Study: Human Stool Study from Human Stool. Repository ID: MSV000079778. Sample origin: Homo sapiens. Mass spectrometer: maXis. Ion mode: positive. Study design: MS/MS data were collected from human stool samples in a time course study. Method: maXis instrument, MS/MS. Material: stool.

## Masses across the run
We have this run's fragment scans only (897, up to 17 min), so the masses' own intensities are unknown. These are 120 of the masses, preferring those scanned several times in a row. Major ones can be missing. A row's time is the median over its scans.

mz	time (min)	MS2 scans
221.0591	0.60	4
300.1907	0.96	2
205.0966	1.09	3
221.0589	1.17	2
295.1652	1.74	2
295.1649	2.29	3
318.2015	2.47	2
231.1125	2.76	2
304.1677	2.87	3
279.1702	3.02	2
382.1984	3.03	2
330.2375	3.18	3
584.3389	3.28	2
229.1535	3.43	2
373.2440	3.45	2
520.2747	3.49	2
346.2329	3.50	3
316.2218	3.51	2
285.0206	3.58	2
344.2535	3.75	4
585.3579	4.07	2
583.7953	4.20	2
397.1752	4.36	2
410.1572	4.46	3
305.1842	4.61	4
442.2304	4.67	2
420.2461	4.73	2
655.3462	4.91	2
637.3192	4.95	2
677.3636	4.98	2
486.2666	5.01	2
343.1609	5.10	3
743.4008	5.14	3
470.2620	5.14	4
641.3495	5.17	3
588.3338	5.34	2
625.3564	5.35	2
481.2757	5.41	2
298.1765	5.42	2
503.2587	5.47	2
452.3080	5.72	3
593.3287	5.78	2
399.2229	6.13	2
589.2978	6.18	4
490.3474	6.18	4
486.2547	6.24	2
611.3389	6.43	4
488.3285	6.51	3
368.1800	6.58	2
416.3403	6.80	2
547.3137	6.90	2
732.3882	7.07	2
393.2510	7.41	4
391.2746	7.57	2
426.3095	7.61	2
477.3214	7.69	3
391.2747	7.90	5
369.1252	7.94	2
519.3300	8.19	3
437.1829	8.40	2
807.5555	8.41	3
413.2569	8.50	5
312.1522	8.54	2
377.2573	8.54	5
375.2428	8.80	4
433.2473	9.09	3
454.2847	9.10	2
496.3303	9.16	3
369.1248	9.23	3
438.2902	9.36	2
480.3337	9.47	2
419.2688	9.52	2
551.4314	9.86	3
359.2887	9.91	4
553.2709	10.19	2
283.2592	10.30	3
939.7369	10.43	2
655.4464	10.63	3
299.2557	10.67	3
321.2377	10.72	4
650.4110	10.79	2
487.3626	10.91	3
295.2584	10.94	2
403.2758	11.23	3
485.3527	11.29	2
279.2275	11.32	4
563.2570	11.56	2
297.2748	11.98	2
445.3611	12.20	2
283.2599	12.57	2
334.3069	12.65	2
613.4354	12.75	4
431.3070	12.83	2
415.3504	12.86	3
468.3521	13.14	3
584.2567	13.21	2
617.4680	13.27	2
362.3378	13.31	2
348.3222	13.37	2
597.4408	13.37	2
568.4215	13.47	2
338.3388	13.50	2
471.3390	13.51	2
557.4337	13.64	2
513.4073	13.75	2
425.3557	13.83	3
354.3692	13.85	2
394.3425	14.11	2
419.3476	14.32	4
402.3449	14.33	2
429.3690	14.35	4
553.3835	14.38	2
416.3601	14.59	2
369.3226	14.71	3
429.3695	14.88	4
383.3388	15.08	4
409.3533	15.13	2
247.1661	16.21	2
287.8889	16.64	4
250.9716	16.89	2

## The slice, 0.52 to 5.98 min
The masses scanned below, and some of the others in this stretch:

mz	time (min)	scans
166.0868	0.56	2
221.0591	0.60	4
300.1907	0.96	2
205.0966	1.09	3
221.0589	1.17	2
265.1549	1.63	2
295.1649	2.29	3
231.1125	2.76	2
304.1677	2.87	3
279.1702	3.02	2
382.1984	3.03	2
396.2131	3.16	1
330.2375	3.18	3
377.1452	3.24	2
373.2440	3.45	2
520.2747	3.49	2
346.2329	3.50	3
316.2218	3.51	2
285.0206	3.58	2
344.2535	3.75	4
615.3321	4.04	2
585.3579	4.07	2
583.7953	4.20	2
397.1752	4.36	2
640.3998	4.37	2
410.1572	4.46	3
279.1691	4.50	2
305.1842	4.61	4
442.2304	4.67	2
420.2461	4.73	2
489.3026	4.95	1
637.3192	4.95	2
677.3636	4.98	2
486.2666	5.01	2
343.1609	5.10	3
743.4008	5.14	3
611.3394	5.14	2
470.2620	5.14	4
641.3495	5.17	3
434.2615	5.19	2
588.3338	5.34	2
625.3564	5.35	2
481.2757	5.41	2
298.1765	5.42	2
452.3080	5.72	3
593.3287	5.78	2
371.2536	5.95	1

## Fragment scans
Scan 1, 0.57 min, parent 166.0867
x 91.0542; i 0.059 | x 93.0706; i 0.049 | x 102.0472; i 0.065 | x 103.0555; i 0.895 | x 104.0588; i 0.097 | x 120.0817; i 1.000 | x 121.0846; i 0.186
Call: Fragment formulas: 120.0817 C8H10N+, 103.0555 C8H7+, 93.0706 C7H9+, 91.0542 C7H7+. Level 2: Phenylalanine | C9H11NO2 | [M+H]+ | NC(Cc1ccccc1)C(=O)O

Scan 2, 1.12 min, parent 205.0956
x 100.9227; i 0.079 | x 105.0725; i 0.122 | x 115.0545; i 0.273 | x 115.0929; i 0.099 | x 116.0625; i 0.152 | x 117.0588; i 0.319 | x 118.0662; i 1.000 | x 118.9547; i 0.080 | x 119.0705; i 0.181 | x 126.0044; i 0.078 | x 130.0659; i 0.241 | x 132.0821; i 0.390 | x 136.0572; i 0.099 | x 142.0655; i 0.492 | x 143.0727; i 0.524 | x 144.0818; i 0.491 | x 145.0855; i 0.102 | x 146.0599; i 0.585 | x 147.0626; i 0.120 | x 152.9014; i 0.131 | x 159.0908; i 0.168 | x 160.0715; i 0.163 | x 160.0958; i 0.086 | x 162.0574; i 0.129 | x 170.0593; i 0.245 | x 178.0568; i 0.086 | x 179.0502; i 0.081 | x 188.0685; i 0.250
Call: Peaks explained: 146.0599 C9H8NO+, 118.0662 C8H8N+. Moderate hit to Tryptophan, NC(Cc1c[nH]c2ccccc12)C(=O)O; C11H12N2O2 as [M+H]+. The formula is firmer than the structure.

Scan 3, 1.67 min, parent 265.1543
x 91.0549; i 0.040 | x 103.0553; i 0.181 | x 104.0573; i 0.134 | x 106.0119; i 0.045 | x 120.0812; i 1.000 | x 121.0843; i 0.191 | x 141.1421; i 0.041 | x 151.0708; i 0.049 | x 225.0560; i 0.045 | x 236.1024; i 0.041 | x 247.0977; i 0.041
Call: Fragments: 120.0812 C8H10N+, 103.0553 C8H7+, 91.0549 C7H7+. C14H21N2O3+; most likely C14H20N2O3 as [M+H]+. No structure assigned.
Structure candidates for C14H20N2O3 [M+H]+, most likely first:
- Phenylalanylvaline, CC(C)C(NC(=O)C(N)Cc1ccccc1)C(=O)O: 21%
- something else: 79%

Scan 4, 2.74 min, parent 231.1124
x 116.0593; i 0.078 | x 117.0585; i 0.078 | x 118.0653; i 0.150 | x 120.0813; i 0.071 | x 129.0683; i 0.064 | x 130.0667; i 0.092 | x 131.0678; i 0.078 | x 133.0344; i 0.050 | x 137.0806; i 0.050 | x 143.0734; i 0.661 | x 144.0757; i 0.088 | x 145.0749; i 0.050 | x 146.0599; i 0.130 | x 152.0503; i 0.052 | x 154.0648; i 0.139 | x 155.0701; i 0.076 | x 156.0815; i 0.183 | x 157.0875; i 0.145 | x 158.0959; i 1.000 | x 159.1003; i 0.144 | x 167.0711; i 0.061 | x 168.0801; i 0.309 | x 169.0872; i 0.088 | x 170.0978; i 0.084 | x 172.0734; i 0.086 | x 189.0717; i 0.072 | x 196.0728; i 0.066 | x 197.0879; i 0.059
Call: Losses: C2H5NO2 (glycine) to 156.0815. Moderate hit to Tetrahydroharman-3-carboxylic acid, CC1NC(C(=O)O)Cc2c1[nH]c1ccccc21; C13H14N2O2 as [M+H]+. The formula is firmer than the structure.

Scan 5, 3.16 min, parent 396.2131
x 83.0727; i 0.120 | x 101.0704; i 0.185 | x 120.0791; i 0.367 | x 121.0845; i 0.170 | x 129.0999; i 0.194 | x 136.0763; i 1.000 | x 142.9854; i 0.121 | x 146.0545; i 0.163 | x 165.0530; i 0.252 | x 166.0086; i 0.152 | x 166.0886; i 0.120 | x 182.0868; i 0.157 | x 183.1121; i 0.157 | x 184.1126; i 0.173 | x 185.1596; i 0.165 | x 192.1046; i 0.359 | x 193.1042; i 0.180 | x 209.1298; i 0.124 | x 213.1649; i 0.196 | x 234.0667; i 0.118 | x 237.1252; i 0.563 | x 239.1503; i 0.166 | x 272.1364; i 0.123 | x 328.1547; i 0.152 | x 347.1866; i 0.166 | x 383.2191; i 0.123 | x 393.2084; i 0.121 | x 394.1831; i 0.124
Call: Low-mass fragments fit 101.0704 C4H9N2O+.

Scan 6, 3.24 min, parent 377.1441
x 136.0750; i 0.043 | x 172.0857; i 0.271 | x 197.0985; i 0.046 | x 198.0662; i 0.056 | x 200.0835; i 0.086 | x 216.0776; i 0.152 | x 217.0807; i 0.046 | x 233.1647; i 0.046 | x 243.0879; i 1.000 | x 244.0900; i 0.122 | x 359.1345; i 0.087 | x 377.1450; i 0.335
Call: Assigned product ions: 359.1345 C17H19N4O5+, 216.0776 C11H10N3O2+, 198.0662 C11H8N3O+, 172.0857 C10H10N3+. C17H20N4O6, seen as [M+H]+; assigned to Riboflavin, Cc1cc2nc3c(=O)[nH]c(=O)nc-3n(CC(O)C(O)C(O)CO)c2cc1C. Likely class: Pteridines and derivatives.
Structure candidates for C17H20N4O6 [M+H]+, most likely first:
- Riboflavin, Cc1cc2nc3c(=O)[nH]c(=O)nc-3n(CC(O)C(O)C(O)CO)c2cc1C: 90%
- something else: 10%

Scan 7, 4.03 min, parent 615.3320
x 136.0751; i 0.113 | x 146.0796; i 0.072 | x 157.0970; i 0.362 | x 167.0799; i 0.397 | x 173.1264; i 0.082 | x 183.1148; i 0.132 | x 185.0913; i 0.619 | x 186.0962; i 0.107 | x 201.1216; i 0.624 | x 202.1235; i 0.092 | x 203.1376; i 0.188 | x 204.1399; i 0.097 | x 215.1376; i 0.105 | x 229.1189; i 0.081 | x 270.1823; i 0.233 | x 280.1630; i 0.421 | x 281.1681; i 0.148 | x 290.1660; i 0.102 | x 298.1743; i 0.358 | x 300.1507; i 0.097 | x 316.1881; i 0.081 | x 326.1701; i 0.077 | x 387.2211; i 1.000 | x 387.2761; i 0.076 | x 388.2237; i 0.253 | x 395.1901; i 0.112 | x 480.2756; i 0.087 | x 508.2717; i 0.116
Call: Assigned product ions: 508.2717 C24H38N5O7+, 290.1660 C19H20N3+, 204.1399 C13H18NO+, 185.0913 C8H13N2O3+, 157.0970 C7H13N2O2+, 136.0751 C8H10NO+. C27H47N6O10+; most likely C27H46N6O10 as [M+H]+. No structure assigned.

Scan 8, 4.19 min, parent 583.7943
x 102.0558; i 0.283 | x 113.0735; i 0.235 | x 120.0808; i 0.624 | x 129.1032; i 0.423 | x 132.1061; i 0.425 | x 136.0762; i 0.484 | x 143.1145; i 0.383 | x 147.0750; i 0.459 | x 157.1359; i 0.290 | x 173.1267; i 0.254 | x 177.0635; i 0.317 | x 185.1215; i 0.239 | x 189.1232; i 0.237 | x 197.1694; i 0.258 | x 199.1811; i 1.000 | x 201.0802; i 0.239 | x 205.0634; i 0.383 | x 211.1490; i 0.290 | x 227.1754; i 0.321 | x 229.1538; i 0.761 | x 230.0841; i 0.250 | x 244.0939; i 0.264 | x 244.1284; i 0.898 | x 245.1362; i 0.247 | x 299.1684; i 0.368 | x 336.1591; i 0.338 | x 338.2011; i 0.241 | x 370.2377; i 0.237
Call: Low-mass fragments fit 147.0750 C5H11N2O3+, 102.0558 C4H8NO2+.

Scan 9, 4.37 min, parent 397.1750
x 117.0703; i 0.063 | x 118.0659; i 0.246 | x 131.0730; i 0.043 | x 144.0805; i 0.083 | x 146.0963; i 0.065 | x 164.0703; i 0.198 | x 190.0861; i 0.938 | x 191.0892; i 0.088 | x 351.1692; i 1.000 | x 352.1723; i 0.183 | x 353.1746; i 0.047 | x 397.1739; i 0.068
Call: Assigned product ions: 351.1692 C21H23N2O3+, 190.0861 C11H12NO2+, 164.0703 C9H10NO2+, 146.0963 C10H12N+, 144.0805 C10H10N+, 118.0659 C8H8N+. Neutral formula C22H24N2O5 ([M+H]+); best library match Benazeprilat, SMILES O=C(O)CN1C(=O)C(NC(CCc2ccccc2)C(=O)O)CCc2ccccc21.

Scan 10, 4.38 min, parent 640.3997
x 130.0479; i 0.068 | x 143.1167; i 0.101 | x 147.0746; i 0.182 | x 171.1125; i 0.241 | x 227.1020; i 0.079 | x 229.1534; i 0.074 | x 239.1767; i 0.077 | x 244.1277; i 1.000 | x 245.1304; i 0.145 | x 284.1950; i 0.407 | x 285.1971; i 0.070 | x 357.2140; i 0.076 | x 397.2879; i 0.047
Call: Assigned ions: 229.1534 C11H21N2O3+, 171.1125 C8H15N2O2+. C30H54N7O8+; most likely C30H53N7O8 as [M+H]+. No structure assigned.

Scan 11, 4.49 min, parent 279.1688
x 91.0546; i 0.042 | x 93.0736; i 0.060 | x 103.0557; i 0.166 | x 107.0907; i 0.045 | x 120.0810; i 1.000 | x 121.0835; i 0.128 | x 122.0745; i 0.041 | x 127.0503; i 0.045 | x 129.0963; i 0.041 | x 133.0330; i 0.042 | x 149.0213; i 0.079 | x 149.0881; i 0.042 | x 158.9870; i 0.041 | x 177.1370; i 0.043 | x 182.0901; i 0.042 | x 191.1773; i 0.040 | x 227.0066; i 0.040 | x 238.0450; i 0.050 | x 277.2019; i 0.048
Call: Assigned ions: 177.1370 C11H17N2+, 127.0503 C5H7N2O2+, 120.0810 C8H10N+, 103.0557 C8H7+. C15H23N2O3+; most likely C15H22N2O3 as [M+H]+. No structure assigned. Likely class: Carboxylic acids and derivatives.

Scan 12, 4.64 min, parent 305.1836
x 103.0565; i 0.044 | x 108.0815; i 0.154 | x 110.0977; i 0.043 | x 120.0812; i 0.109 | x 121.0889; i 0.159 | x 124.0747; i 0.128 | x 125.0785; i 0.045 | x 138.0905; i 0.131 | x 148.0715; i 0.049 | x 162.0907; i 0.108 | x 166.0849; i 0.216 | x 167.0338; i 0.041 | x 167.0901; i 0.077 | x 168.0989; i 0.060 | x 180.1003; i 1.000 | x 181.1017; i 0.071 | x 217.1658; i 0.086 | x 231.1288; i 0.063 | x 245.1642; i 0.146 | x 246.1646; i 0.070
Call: Peaks explained: 245.1642 C15H21N2O+, 180.1003 C10H14NO2+, 166.0849 C9H12NO2+, 138.0905 C8H12NO+, 124.0747 C7H10NO+, 108.0815 C7H10N+. Ion formula C17H25N2O3+; adduct and structure open.

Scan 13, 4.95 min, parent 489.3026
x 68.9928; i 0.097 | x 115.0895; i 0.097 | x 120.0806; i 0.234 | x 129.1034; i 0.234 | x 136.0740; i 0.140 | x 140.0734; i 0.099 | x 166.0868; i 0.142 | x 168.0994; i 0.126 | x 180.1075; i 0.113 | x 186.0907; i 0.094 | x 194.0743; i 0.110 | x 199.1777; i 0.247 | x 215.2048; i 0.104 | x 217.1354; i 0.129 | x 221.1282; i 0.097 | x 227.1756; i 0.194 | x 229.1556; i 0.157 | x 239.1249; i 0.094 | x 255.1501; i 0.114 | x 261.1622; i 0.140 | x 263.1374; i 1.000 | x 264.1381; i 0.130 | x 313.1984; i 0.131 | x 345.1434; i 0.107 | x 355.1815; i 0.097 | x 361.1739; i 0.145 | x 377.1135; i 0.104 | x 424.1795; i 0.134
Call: C26H41N4O5+; most likely C26H40N4O5 as [M+H]+. No structure assigned. A better scan would help confirm this.
Structure candidates for C26H40N4O5 [M+H]+, most likely first:
- CCC(C)C(NC(=O)C(N)CC(C)C)C(=O)N1CCCC1C(=O)NC(Cc1ccccc1)C(=O)O (in silico): 5%
- CCC(C)C(N)C(=O)NC(C(=O)N1CCCC1C(=O)NC(Cc1ccccc1)C(=O)O)C(C)CC (in silico): 3%
- CC(C)CC(N)C(=O)NC(CC(C)C)C(=O)N1CCCC1C(=O)NC(Cc1ccccc1)C(=O)O (in silico): 3%
- CCC(C)C(N)C(=O)NC(CC(C)C)C(=O)N1CCCC1C(=O)NC(Cc1ccccc1)C(=O)O (in silico): 3%
- something else: 86%

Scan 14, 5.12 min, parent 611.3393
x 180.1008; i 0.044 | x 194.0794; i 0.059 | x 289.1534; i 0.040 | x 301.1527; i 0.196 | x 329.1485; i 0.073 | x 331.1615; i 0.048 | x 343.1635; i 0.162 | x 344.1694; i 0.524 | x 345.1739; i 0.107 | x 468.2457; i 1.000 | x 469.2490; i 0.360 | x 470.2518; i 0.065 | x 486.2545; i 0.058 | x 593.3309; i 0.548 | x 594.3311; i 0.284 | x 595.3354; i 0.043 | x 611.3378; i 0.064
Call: C33H47N4O7+; most likely C33H46N4O7 as [M+H]+. No structure assigned.

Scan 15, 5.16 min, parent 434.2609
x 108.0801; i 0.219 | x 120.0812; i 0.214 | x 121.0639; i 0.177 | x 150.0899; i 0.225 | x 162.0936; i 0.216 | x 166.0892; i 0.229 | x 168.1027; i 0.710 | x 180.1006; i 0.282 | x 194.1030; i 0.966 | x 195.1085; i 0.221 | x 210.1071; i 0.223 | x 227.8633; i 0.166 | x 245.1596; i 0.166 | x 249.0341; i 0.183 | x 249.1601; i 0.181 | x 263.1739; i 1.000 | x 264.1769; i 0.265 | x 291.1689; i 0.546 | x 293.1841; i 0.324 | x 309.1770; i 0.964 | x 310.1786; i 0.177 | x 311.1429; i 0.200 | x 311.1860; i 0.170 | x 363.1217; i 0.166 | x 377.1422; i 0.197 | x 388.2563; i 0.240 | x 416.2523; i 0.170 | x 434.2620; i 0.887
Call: Assigned product ions: 291.1689 C16H23N2O3+, 263.1739 C15H23N2O2+, 194.1030 C7H16NO5+, 168.1027 C9H14NO2+. Ion formula C23H36N3O5+; adduct and structure open.

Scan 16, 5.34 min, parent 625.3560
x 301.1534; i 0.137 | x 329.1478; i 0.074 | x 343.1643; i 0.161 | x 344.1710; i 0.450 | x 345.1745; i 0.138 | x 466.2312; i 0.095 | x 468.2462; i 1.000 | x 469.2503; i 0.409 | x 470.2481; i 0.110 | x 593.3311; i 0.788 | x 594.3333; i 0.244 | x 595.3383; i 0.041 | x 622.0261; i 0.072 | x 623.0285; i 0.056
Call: Assigned ions: 593.3311 C33H45N4O6+, 468.2462 C26H34N3O5+, 466.2312 C26H32N3O5+, 344.1710 C16H26NO7+. C34H49N4O7+; most likely C34H48N4O7 as [M+H]+. No structure assigned.

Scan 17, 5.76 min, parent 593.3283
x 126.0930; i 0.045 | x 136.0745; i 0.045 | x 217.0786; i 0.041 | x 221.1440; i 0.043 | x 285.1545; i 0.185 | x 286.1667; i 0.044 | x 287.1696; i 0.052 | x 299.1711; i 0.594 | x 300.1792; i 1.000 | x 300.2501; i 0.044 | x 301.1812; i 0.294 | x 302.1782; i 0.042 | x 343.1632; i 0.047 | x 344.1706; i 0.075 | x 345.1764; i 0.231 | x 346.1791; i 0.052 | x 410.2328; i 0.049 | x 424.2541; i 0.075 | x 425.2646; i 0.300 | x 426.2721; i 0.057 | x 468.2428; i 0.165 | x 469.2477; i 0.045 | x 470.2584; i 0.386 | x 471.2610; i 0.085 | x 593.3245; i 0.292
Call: Assigned product ions: 470.2584 C27H36NO6+, 468.2428 C27H34NO6+, 345.1764 C14H25N4O6+, 300.1792 C15H26NO5+, 299.1711 C13H23N4O4+, 285.1545 C12H21N4O4+. C33H45N4O6+; most likely C33H44N4O6 as [M+H]+. No structure assigned.
Structure candidates for C33H44N4O6 [M+H]+, most likely first:
- Urobilinogen, CCC1=C(C)C(Cc2[nH]c(Cc3[nH]c(CC4NC(=O)C(C)=C4CC)c(C)c3CCC(=O)O)c(CCC(=O)O)c2C)NC1=O: 49%
- CCC=C(C)C(Cc1[nH]c(C=C2N=C(CC3NC(=O)C(C)=C3CC)C(C)=C2CCC(=O)O)c(CCC(=O)O)c1C)NC=O: 4%
- something else: 47%

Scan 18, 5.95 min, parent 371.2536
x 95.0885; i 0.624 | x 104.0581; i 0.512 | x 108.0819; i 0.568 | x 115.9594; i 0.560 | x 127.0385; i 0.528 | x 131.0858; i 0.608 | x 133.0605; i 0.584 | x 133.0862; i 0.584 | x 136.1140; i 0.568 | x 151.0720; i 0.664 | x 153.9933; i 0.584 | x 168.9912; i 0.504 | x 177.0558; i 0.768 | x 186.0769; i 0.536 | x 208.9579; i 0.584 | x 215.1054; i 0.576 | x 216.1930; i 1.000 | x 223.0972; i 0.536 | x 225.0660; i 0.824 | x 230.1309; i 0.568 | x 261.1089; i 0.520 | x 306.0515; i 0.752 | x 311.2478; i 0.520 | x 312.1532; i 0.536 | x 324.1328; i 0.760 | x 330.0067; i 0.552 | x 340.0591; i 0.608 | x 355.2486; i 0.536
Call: Best ion formula, uncertain: C24H35O3+. A better scan would help confirm this. Some main peaks are unassigned, so the spectrum may be mixed.

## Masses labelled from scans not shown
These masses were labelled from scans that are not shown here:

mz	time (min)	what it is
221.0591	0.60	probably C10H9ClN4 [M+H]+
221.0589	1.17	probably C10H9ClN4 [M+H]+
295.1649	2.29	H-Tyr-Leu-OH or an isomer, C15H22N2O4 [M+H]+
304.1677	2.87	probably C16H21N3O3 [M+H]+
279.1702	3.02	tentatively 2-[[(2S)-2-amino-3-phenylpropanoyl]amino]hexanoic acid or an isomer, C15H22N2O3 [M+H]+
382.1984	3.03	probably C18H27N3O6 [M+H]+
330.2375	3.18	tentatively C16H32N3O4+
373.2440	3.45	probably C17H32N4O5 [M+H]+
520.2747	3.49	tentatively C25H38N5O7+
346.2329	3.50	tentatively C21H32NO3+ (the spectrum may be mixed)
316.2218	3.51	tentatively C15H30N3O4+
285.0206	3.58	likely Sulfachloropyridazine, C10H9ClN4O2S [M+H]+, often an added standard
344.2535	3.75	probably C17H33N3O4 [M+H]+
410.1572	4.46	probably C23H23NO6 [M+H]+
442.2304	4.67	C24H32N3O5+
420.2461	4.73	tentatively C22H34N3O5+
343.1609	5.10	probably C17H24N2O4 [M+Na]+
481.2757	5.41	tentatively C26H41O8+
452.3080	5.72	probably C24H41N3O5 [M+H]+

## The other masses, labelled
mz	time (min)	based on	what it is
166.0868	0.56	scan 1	putatively Phenylalanine, C9H11NO2 [M+H]+
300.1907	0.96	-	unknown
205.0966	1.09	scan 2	tentatively Tryptophan or an isomer, C11H12N2O2 [M+H]+
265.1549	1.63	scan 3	probably C14H20N2O3 [M+H]+
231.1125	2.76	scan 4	tentatively Tetrahydroharman-3-carboxylic acid or an isomer, C13H14N2O2 [M+H]+
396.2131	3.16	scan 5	unknown
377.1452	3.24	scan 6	Riboflavin, C17H20N4O6 [M+H]+
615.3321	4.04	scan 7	probably C27H46N6O10 [M+H]+
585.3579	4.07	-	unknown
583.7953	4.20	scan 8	unknown
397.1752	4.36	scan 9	putatively Benazeprilat, C22H24N2O5 [M+H]+
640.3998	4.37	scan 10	probably C30H53N7O8 [M+H]+
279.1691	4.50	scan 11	probably C15H22N2O3 [M+H]+
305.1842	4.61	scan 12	C17H25N2O3+
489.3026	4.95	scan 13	probably C26H40N4O5 [M+H]+
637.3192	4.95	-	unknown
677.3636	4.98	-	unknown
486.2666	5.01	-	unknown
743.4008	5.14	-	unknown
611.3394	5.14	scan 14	probably C33H46N4O7 [M+H]+
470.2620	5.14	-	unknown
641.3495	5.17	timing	probably [2M+H]+ of the molecule that gives 343.1609 (C17H24N2O4)
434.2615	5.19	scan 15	C23H36N3O5+
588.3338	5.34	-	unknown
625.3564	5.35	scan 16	probably C34H48N4O7 [M+H]+
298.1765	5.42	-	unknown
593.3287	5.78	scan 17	probably C33H44N4O6 [M+H]+
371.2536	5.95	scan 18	tentatively C24H35O3+ (the spectrum may be mixed)

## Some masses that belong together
- At 5.10 min, 2 masses probably come from one molecule, C17H24N2O4: 343.1609 [M+Na]+ and 641.3495 [2M+H]+.